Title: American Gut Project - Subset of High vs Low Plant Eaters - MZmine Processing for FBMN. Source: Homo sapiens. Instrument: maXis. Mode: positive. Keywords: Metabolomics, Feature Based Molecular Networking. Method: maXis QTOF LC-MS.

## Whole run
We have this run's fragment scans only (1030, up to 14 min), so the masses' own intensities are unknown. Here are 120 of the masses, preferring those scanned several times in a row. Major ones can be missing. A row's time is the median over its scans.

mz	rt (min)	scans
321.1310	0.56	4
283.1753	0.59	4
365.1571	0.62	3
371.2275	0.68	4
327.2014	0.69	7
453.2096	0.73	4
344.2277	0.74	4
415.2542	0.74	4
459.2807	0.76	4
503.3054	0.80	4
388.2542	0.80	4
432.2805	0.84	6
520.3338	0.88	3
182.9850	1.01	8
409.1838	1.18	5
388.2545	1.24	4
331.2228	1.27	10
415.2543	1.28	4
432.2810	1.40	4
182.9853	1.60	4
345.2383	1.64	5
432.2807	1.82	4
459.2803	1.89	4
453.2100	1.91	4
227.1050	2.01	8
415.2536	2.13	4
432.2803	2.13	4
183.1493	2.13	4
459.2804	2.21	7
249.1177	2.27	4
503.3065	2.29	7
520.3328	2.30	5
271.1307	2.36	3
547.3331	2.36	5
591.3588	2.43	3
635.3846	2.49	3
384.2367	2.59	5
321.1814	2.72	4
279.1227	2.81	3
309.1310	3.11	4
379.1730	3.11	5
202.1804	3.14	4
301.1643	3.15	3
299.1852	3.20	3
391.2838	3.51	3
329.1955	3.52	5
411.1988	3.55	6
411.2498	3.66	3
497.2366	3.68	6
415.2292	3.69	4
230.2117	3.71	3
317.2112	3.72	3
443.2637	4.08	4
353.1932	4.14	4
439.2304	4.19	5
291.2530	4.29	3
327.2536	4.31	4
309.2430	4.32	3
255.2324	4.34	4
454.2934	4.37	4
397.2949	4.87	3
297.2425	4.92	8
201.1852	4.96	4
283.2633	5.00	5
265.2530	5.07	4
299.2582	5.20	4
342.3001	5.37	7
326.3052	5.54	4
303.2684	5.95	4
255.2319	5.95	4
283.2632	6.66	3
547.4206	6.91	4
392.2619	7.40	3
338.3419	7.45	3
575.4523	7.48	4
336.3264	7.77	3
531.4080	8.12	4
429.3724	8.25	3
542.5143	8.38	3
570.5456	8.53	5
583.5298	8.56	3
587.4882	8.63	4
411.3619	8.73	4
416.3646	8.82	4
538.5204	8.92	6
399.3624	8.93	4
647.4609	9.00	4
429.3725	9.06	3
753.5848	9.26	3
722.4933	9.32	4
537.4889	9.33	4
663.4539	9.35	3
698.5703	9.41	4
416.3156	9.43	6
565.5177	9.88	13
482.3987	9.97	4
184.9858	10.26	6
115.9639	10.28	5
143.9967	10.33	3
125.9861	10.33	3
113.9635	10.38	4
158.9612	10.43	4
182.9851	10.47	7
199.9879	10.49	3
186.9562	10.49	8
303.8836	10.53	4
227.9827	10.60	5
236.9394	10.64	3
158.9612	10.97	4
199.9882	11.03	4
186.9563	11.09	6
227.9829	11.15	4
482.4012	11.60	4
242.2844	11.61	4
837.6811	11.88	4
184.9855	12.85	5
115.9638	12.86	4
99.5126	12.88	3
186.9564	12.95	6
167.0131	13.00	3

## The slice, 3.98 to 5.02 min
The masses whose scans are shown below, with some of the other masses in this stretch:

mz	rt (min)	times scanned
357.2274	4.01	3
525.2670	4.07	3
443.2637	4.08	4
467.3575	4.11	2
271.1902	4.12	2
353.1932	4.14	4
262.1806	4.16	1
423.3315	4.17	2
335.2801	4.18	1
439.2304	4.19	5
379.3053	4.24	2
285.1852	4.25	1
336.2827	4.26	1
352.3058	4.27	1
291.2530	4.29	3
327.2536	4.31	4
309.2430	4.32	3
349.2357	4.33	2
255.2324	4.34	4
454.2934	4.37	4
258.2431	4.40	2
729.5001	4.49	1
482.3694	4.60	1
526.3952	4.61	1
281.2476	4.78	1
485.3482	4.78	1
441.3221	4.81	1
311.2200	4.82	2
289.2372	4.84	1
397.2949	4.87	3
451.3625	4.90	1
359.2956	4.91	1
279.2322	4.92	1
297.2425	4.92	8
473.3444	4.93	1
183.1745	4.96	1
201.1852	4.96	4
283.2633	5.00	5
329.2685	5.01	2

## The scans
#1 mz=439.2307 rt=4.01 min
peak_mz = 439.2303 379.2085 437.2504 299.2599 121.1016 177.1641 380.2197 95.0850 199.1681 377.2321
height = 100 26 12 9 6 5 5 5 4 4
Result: Tentative composition C21H36NaO8+. A better scan would help confirm this. Estimated probability 0.78.
Peaks:
95.0850 = C7H11+
121.1016 = C9H13+
177.1641 = C13H21+
379.2085 = C19H32NaO6+ (loss of C2H4O2)
380.2197 = C21H32O6+•
439.2303 = C21H36NaO8+ precursor

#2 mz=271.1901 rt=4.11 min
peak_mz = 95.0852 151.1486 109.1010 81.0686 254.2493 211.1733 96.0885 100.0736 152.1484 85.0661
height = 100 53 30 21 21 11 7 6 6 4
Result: Composition C15H27O4+; not identified further. A better scan would help confirm this. Estimated probability 0.90.
Peaks:
95.0852 = C7H11+ (loss of C8H16O4)
109.1010 = C8H13+ (loss of C7H14O4)
151.1486 = C11H19+ (loss of C4H8O4)

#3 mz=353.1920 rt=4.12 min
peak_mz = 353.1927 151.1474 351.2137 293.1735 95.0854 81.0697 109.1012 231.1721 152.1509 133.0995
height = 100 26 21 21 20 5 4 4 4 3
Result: Tentative composition C17H30NaO6+. A better scan would help confirm this. Estimated probability 0.64.
Peaks:
81.0697 = C6H9+
95.0854 = C7H11+
109.1012 = C8H13+
151.1474 = C11H19+
231.1721 = C14H24NaO+ (loss of C3H6O5)
353.1927 = C17H30NaO6+ precursor

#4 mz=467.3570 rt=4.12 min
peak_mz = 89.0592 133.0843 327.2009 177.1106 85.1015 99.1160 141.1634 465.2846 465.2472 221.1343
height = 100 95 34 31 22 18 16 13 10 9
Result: Likely formula C24H50O8 ([M+H]+, ion C24H51O8+). A better scan would help confirm this. Estimated probability 0.87.
Peaks:
85.1015 = C6H13+
89.0592 = C4H9O2+
99.1160 = C7H15+
141.1634 = C10H21+
327.2009 = C14H31O8+ (loss of C10H20)
Ranked candidates for C24H50O8 [M+H]+:
0.19 CCCCCCCCCCOCCOCCOCCOCCOCCOCCOCCO
0.81 none of these

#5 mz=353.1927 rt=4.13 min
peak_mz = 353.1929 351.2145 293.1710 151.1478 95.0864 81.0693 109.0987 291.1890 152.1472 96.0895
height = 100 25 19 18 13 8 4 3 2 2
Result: Tentative composition C17H30NaO6+. A better scan would help confirm this. Estimated probability 0.68.
Peaks:
81.0693 = C6H9+
95.0864 = C7H11+
151.1478 = C11H19+
293.1710 = C15H26NaO4+ (loss of C2H4O2)
353.1929 = C17H30NaO6+ precursor

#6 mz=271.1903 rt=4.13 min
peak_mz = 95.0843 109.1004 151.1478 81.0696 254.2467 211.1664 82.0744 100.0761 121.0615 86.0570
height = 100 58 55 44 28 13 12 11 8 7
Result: Composition C15H27O4+; not identified further. A better scan would help confirm this.

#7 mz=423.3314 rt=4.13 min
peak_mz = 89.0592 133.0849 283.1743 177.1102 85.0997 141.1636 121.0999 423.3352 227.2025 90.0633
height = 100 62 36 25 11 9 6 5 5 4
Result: Likely formula C22H46O7 ([M+H]+, ion C22H47O7+). Estimated probability 0.91. Class: Organooxygen compounds. A better scan would help confirm this.
Peaks:
89.0592 = C4H9O2+
133.0849 = C6H13O3+
141.1636 = C10H21+
283.1743 = C12H27O7+ (loss of C10H20)
423.3352 = C22H47O7+ precursor
Ranked candidates for C22H46O7 [M+H]+:
0.42 CCCCCCCCCCOCCOCCOCCOCCOCCOCCO
0.03 CC(C)CCCCCCCOCCOCCOCCOCCOCCOCCO
0.03 CCCCCC(CCC)COCCOCCOCCOCCOCCOCCO
0.52 none of these

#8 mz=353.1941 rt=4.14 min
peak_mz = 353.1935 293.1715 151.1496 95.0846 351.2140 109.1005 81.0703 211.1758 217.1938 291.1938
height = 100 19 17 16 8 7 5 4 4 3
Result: Tentative composition C17H30NaO6+. A better scan would help confirm this. Estimated probability 0.69.
Peaks:
81.0703 = C6H9+
95.0846 = C7H11+
109.1005 = C8H13+
291.1938 = C16H28NaO3+ (loss of CH2O3)
293.1715 = C15H26NaO4+ (loss of C2H4O2)
353.1935 = C17H30NaO6+ precursor

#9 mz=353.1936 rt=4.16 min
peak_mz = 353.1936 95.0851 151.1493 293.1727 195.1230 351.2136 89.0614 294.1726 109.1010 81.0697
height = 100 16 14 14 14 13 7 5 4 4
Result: Tentative composition C17H30NaO6+. A better scan would help confirm this.

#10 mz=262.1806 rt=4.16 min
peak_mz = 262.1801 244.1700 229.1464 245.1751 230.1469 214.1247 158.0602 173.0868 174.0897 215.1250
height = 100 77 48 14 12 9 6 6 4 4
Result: Likely formula C16H23NO2 ([M+H]+, ion C16H24NO2+). A better scan would help confirm this. Estimated probability 0.71.
Peaks:
229.1464 = C15H19NO+•
244.1700 = C16H22NO+ (loss of H2O)
262.1801 = C16H24NO2+ precursor

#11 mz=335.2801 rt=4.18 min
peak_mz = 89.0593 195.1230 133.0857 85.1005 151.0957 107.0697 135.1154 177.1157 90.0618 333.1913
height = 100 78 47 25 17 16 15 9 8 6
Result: Likely formula C18H38O5 ([M+H]+, ion C18H39O5+). Estimated probability 0.81. Class: Organooxygen compounds.
Peaks:
85.1005 = C6H13+
107.0697 = C4H11O3+
151.0957 = C6H15O4+ (loss of C12H24O)
195.1230 = C8H19O5+ (loss of C10H20)
Ranked candidates for C18H38O5 [M+H]+:
0.22 2-[2-[2-(2-decoxyethoxy)ethoxy]ethoxy]ethanol, CCCCCCCCCCOCCOCCOCCOCCO
0.04 2-[2-[2-[2-(3-methylnonoxy)ethoxy]ethoxy]ethoxy]ethanol, CCCCCCC(C)CCOCCOCCOCCOCCO
0.74 none of these

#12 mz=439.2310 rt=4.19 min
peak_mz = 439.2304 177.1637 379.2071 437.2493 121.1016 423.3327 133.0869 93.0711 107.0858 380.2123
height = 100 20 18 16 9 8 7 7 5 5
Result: Tentative composition C21H36NaO8+. A better scan would help confirm this.

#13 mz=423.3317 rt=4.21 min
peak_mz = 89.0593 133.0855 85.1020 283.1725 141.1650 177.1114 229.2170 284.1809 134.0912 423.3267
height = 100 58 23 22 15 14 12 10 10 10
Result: Likely formula C22H46O7 ([M+H]+, ion C22H47O7+). Estimated probability 0.91. Class: Organooxygen compounds. A better scan would help confirm this.
Peaks:
85.1020 = C6H13+
89.0593 = C4H9O2+
133.0855 = C6H13O3+
177.1114 = C8H17O4+
229.2170 = C14H29O2+ (loss of C8H18O5)
423.3267 = C22H47O7+ precursor
Ranked candidates for C22H46O7 [M+H]+:
0.42 CCCCCCCCCCOCCOCCOCCOCCOCCOCCO
0.03 CC(C)CCCCCCCOCCOCCOCCOCCOCCOCCO
0.03 CCCCCC(CCC)COCCOCCOCCOCCOCCOCCO
0.52 none of these

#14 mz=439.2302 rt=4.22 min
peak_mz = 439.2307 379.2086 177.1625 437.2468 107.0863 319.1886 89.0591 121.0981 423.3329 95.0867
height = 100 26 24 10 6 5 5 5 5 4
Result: Tentative composition C21H36NaO8+. A better scan would help confirm this. Estimated probability 0.71.
Peaks:
89.0591 = C4H9O2+
107.0863 = C8H11+
319.1886 = C17H28NaO4+ (loss of C4H8O4)
379.2086 = C19H32NaO6+ (loss of C2H4O2)
439.2307 = C21H36NaO8+ precursor

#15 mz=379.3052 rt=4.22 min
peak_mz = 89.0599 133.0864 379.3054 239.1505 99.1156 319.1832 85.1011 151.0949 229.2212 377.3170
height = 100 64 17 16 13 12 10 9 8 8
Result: Likely formula C20H42O6 ([M+H]+, ion C20H43O6+). A better scan would help confirm this. Estimated probability 0.77.
Peaks:
85.1011 = C6H13+
89.0599 = C4H9O2+
133.0864 = C6H13O3+
379.3054 = C20H43O6+ precursor
Ranked candidates for C20H42O6 [M+H]+:
0.29 2-[2-[2-[2-(2-decoxyethoxy)ethoxy]ethoxy]ethoxy]ethanol, CCCCCCCCCCOCCOCCOCCOCCOCCO
0.05 CCCCCCC(C)CCOCCOCCOCCOCCOCCO
0.04 CC(C)CCCCCCCOCCOCCOCCOCCOCCO
0.03 CCCCCC(C)CCCOCCOCCOCCOCCOCCO
0.03 CCC(C)CCCCCCOCCOCCOCCOCCOCCO
0.56 none of these

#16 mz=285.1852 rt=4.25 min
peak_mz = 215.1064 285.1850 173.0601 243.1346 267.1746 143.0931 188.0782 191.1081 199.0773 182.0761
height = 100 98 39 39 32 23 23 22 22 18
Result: Composition C19H25O2+; not identified further.

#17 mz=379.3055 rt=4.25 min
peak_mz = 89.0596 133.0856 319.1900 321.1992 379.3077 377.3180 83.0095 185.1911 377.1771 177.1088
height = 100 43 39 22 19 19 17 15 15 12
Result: Tentative composition C20H43O6+.

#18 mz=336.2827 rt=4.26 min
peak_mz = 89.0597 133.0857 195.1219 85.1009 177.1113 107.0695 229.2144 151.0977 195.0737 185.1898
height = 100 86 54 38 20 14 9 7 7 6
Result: Likely formula C18H38O5 ([M+H]+, ion C18H39O5+). Estimated probability 0.88. Class: Organooxygen compounds. The selected precursor is its M+1 isotope peak.

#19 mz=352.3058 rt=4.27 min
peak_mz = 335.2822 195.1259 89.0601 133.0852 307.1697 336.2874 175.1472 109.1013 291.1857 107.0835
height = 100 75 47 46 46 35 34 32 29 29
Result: Tentative composition C18H42NO5+.

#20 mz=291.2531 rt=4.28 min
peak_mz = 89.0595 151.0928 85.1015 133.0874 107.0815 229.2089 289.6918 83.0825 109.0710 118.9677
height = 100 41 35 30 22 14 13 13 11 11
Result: Composition C16H35O4+; not identified further. A better scan would help confirm this.

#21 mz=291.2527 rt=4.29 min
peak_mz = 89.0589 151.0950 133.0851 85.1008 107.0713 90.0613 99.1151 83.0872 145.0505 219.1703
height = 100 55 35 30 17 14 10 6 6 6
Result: Likely formula C16H34O4 ([M+H]+, ion C16H35O4+). Estimated probability 0.91. Class: Organooxygen compounds. A better scan would help confirm this.
Peaks:
85.1008 = C6H13+
Ranked candidates for C16H34O4 [M+H]+:
0.39 2-[2-(2-decoxyethoxy)ethoxy]ethanol, CCCCCCCCCCOCCOCCOCCO
0.61 none of these

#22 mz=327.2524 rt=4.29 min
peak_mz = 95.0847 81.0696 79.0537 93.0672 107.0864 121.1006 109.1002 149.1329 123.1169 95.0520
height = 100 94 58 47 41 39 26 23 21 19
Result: Tentative composition C19H35O4+. This ion alone may not settle the call. Estimated probability 0.87.
Peaks:
79.0537 = C6H7+
81.0696 = C6H9+
95.0847 = C7H11+
107.0864 = C8H11+
109.1002 = C8H13+
121.1006 = C9H13+
123.1169 = C9H15+
149.1329 = C11H17+ (loss of C8H18O4)

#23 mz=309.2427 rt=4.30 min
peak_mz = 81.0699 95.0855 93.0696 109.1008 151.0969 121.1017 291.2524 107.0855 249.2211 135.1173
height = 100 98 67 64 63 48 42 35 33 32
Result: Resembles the [M+H-H2O]+ spectrum of Avocadene 1-acetate (C=CCCCCCCCCCCCC(O)CC(O)COC(C)=O, m/z 311.2581); the precursor differs by -H2. Ion formula C19H33O3+. The scaffold is a hypothesis.
Peaks:
81.0699 = C6H9+
93.0696 = C7H9+
95.0855 = C7H11+
107.0855 = C8H11+
109.1008 = C8H13+
121.1017 = C9H13+ (loss of C10H20O3)
135.1173 = C10H15+ (loss of C9H18O3)
249.2211 = C17H29O+ (loss of C2H4O2)

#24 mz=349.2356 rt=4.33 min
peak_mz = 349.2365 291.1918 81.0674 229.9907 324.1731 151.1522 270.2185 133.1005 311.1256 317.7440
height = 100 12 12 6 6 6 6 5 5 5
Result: Tentative composition C21H33O4+. A better scan would help confirm this.

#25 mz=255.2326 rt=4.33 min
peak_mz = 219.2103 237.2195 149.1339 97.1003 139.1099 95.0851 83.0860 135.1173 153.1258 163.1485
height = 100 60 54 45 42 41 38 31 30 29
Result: Tentative composition C16H31O2+. This ion alone may not settle the call. Estimated probability 0.86.
Peaks:
83.0860 = C6H11+ (loss of C10H20O2)
95.0851 = C7H11+ (loss of C9H20O2)
97.1003 = C7H13+ (loss of C9H18O2)
135.1173 = C10H15+
219.2103 = C16H27+ (loss of 2 H2O)

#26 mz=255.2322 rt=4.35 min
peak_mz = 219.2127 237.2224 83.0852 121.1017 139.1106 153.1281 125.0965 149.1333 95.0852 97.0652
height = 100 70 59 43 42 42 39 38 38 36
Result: Composition C16H31O2+; not identified further. Estimated probability 1.00.
Peaks:
83.0852 = C6H11+ (loss of C10H20O2)
95.0852 = C7H11+ (loss of C9H20O2)
97.0652 = C6H9O+ (loss of C10H22O)
121.1017 = C9H13+
125.0965 = C8H13O+ (loss of C8H18O)
153.1281 = C10H17O+ (loss of C6H14O)

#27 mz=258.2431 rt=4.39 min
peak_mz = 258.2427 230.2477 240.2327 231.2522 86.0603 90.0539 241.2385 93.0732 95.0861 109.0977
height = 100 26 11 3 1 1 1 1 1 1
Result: Tentative composition C15H32NO2+. A better scan would help confirm this. Estimated probability 0.84.
Peaks:
86.0603 = C4H8NO+ (loss of C11H24O)
230.2477 = C14H32NO+ (loss of CO)
240.2327 = C15H30NO+ (loss of H2O)
258.2427 = C15H32NO2+ precursor

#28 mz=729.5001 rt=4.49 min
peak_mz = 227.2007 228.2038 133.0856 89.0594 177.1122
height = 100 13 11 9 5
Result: [M+H]+ of C36H72O14; probably CCCCCCCCCCCC(=O)OCCOCCOCCOCCOCCOCCOCCOCCOCCOCCOCCOCCO or a near isomer. Estimated probability 0.74. Class: Fatty Acyls.
Peaks:
89.0594 = C4H9O2+
133.0856 = C6H13O3+
177.1122 = C8H17O4+
227.2007 = C14H27O2+

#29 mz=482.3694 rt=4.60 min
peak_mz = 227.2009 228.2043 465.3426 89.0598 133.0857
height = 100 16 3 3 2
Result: [M+NH4]+ of C24H48O8; probably CCCCCCCCCCCC(=O)OCCOCCOCCOCCOCCOCCO or a near isomer. Estimated probability 0.77.
Peaks:
227.2009 = C14H27O2+

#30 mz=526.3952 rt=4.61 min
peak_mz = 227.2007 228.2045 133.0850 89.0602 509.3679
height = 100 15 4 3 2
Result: [M+NH4]+ of C26H52O9; probably CCCCCCCCCCCC(=O)OCCOCCOCCOCCOCCOCCOCCO or a near isomer. Estimated probability 0.73. Class: Fatty Acyls.
Peaks:
227.2007 = C14H27O2+

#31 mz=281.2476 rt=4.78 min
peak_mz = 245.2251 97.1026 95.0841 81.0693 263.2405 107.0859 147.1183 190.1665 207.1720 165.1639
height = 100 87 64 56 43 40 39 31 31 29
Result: Composition C18H33O2+; not identified further.

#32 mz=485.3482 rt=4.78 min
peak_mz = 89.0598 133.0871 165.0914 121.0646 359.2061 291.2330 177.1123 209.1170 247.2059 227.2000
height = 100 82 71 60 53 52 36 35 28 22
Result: Tentatively CCCCCCCCCc1ccc(OCCOCCOCCOCCOCCOCCO)cc1 or a related isomer (C27H48O7, [M+H]+). Estimated probability 0.51. Class: Benzene and substituted derivatives.
Peaks:
121.0646 = C8H9O+
165.0914 = C10H13O2+
209.1170 = C12H17O3+
227.2000 = C14H27O2+
247.2059 = C17H27O+
291.2330 = C19H31O2+ (loss of C8H18O5)
359.2061 = C18H31O7+ (loss of C9H18)
Ranked candidates for C27H48O7 [M+H]+:
0.12 CCCCCCCCCc1ccc(OCCOCCOCCOCCOCCOCCO)cc1
0.12 CCCCCCC(C)(C)c1ccc(OCCOCCOCCOCCOCCOCCO)cc1
0.76 none of these

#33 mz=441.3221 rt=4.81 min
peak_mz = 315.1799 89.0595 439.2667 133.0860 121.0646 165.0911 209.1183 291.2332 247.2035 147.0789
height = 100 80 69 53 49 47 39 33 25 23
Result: Tentatively CCCCCCC(C)(C)c1ccc(OCCOCCOCCOCCOCCO)cc1 or a related isomer (C25H44O6, [M+H]+). Estimated probability 0.51.
Peaks:
121.0646 = C8H9O+
165.0911 = C10H13O2+
315.1799 = C16H27O6+ (loss of C9H18)
Ranked candidates for C25H44O6 [M+H]+:
0.21 CCCCCCC(C)(C)c1ccc(OCCOCCOCCOCCOCCO)cc1
0.12 CCCCCCCCCc1ccc(OCCOCCOCCOCCOCCO)cc1
0.67 none of these

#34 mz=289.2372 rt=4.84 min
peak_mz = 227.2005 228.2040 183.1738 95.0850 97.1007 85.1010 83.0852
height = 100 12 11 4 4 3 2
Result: [M+H]+ of C16H32O4; probably Diethylene glycol monolaurate, CCCCCCCCCCCC(=O)OCCOCCO or a near isomer. Estimated probability 0.74. Class: Fatty Acyls.
Peaks:
95.0850 = C7H11+
97.1007 = C7H13+ (loss of C9H20O4)
183.1738 = C12H23O+ (loss of C4H10O3)
227.2005 = C14H27O2+ (loss of C2H6O2)

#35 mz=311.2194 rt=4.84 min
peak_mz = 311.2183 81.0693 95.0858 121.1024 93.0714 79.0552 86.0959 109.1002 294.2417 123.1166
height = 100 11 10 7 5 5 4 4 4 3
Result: Comes out with scan 34, and the two masses fit one molecule, C16H32O4, as [M+H]+ there and [M+Na]+ here. From this scan alone: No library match. No formula scored well. By mass alone: 95.0858 C7H11+, 86.0959 C5H12N+, 81.0693 C6H9+. Commonly read as 86.0959 (leucine or isoleucine immonium), though other structures fit.

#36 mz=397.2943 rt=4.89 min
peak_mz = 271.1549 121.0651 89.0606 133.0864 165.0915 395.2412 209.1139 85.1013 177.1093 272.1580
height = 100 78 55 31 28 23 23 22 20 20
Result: Composition C23H41O5+; not identified further. A better scan would help confirm this. Estimated probability 0.93.
Peaks:
85.1013 = C6H13+
121.0651 = C8H9O+
165.0915 = C10H13O2+
271.1549 = C14H23O5+ (loss of C9H18)

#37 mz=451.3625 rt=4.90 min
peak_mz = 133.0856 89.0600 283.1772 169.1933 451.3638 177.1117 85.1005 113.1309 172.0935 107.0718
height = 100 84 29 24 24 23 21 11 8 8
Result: Tentatively Hexaethylene glycol monododecyl ether, CCCCCCCCCCCCOCCOCCOCCOCCOCCOCCO or a related isomer (C24H50O7, [M+H]+). Estimated probability 0.50. Class: Organooxygen compounds. A better scan would help confirm this.
Peaks:
85.1005 = C6H13+
451.3638 = C24H51O7+ precursor
Ranked candidates for C24H50O7 [M+H]+:
0.37 Hexaethylene glycol monododecyl ether, CCCCCCCCCCCCOCCOCCOCCOCCOCCOCCO
0.63 none of these

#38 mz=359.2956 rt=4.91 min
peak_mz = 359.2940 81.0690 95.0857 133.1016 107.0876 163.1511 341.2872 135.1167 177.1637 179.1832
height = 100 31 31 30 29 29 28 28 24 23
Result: Composition C24H39O2+; not identified further.

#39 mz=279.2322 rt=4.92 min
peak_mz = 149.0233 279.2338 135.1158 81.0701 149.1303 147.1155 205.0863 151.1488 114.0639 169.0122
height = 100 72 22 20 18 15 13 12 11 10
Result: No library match. No formula scored well. By mass alone: 151.1488 C11H19+, 81.0701 C6H9+.

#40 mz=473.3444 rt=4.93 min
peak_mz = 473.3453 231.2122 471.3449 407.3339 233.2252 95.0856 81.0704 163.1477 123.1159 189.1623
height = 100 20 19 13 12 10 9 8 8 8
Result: Comes out with scan 37, and the two masses fit one molecule, C24H50O7, as [M+H]+ there and [M+Na]+ here. So this ion is probably C24H50NaO7+.
Peaks:
81.0704 = C6H9+
95.0856 = C7H11+
123.1159 = C9H15+
163.1477 = C12H19+
233.2252 = C17H29+
473.3453 = C24H50NaO7+ precursor

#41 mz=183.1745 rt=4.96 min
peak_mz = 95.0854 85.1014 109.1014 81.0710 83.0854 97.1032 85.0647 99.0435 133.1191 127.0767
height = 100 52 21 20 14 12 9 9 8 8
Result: Tentatively Dodecanoic acid, CCCCCCCCCCCC(=O)O or a related isomer (C12H24O2, [M+H-H2O]+). Estimated probability 0.61.
Peaks:
83.0854 = C6H11+ (loss of C6H12O)
85.0647 = C5H9O+ (loss of C7H14)
85.1014 = C6H13+ (loss of C6H10O)
95.0854 = C7H11+ (loss of C5H12O)
109.1014 = C8H13+ (loss of C4H10O)

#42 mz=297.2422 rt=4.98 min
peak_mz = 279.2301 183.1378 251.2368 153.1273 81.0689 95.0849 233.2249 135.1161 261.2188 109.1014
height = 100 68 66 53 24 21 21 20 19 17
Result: Likely formula C18H32O3 ([M+H]+, ion C18H33O3+). Estimated probability 0.85.
Peaks:
81.0689 = C6H9+
95.0849 = C7H11+
109.1014 = C8H13+ (loss of C10H20O3)
135.1161 = C10H15+ (loss of C8H18O3)
153.1273 = C10H17O+ (loss of C8H16O2)
183.1378 = C11H19O2+ (loss of C7H14O)
251.2368 = C17H31O+ (loss of CH2O2)

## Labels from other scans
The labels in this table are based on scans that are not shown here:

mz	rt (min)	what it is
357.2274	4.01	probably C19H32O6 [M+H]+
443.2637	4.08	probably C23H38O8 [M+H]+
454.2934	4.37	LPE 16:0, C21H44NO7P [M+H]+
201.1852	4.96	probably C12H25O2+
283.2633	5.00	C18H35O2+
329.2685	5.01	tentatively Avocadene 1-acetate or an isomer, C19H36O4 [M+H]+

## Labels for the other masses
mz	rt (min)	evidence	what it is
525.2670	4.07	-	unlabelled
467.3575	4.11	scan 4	probably C24H50O8 [M+H]+, in a PEG-type series, so probably a contaminant
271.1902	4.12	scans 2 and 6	probably C15H27O4+
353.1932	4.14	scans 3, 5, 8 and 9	tentatively C17H30NaO6+
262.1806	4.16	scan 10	probably C16H23NO2 [M+H]+
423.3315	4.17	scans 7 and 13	probably C22H46O7 [M+H]+, in a PEG-type series, so probably a contaminant
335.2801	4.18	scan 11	probably C18H38O5 [M+H]+, in a PEG-type series, so probably a contaminant
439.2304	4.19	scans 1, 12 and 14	tentatively C21H36NaO8+
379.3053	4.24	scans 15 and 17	probably C20H42O6 [M+H]+, in a PEG-type series, so probably a contaminant
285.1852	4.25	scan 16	probably C19H25O2+
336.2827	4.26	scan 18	perhaps an isotope peak of C18H39O5+
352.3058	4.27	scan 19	tentatively C18H42NO5+
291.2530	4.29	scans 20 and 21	probably C16H34O4 [M+H]+, in a PEG-type series, so probably a contaminant
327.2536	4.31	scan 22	tentatively C19H35O4+
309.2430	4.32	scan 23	C19H33O3+
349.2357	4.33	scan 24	tentatively C21H33O4+
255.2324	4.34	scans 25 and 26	tentatively C16H31O2+
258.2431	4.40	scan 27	tentatively C15H32NO2+
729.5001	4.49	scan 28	likely CCCCCCCCCCCC(=O)OCCOCCOCCOCCOCCOCCOCCOCCOCCOCCOCCOCCO or an isomer, C36H72O14 [M+H]+, usually a lab contaminant
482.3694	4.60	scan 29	likely CCCCCCCCCCCC(=O)OCCOCCOCCOCCOCCOCCO or an isomer, C24H48O8 [M+NH4]+, usually a lab contaminant
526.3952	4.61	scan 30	likely CCCCCCCCCCCC(=O)OCCOCCOCCOCCOCCOCCOCCO or an isomer, C26H52O9 [M+NH4]+, usually a lab contaminant
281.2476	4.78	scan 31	probably C18H33O2+
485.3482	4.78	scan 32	tentatively CCCCCCCCCc1ccc(OCCOCCOCCOCCOCCOCCO)cc1 or an isomer, C27H48O7 [M+H]+, usually a lab contaminant
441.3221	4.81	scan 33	tentatively CCCCCCC(C)(C)c1ccc(OCCOCCOCCOCCOCCO)cc1 or an isomer, C25H44O6 [M+H]+, usually a lab contaminant
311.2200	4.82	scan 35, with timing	probably [M+Na]+ of the molecule that gives 289.2372 (likely Diethylene glycol monolaurate or an isomer), usually a lab contaminant
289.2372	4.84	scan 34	likely Diethylene glycol monolaurate or an isomer, C16H32O4 [M+H]+, usually a lab contaminant
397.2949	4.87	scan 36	probably C23H41O5+
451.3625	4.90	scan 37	tentatively Hexaethylene glycol monododecyl ether or an isomer, C24H50O7 [M+H]+, usually a lab contaminant
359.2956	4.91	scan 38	probably C24H39O2+
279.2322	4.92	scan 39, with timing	probably [M+H-H2O]+ of the molecule that gives 297.2425 (C18H32O3)
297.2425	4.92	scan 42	probably C18H32O3 [M+H]+
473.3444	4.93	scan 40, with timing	probably [M+Na]+ of the molecule that gives 451.3625 (tentatively Hexaethylene glycol monododecyl ether or an isomer), usually a lab contaminant
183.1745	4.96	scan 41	tentatively Dodecanoic acid or an isomer, C12H24O2 [M+H-H2O]+

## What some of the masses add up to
- At 4.84 min, 2 masses probably come from one molecule, likely Diethylene glycol monolaurate or an isomer (C16H32O4), usually a lab contaminant: 289.2372 [M+H]+ and 311.2200 [M+Na]+.
- At 4.90 min, 2 masses probably come from one molecule, tentatively Hexaethylene glycol monododecyl ether or an isomer (C24H50O7), usually a lab contaminant: 451.3625 [M+H]+ and 473.3444 [M+Na]+.
- At 4.92 min, 2 masses probably come from one molecule, C18H32O3: 297.2425 [M+H]+ and 279.2322 [M+H-H2O]+.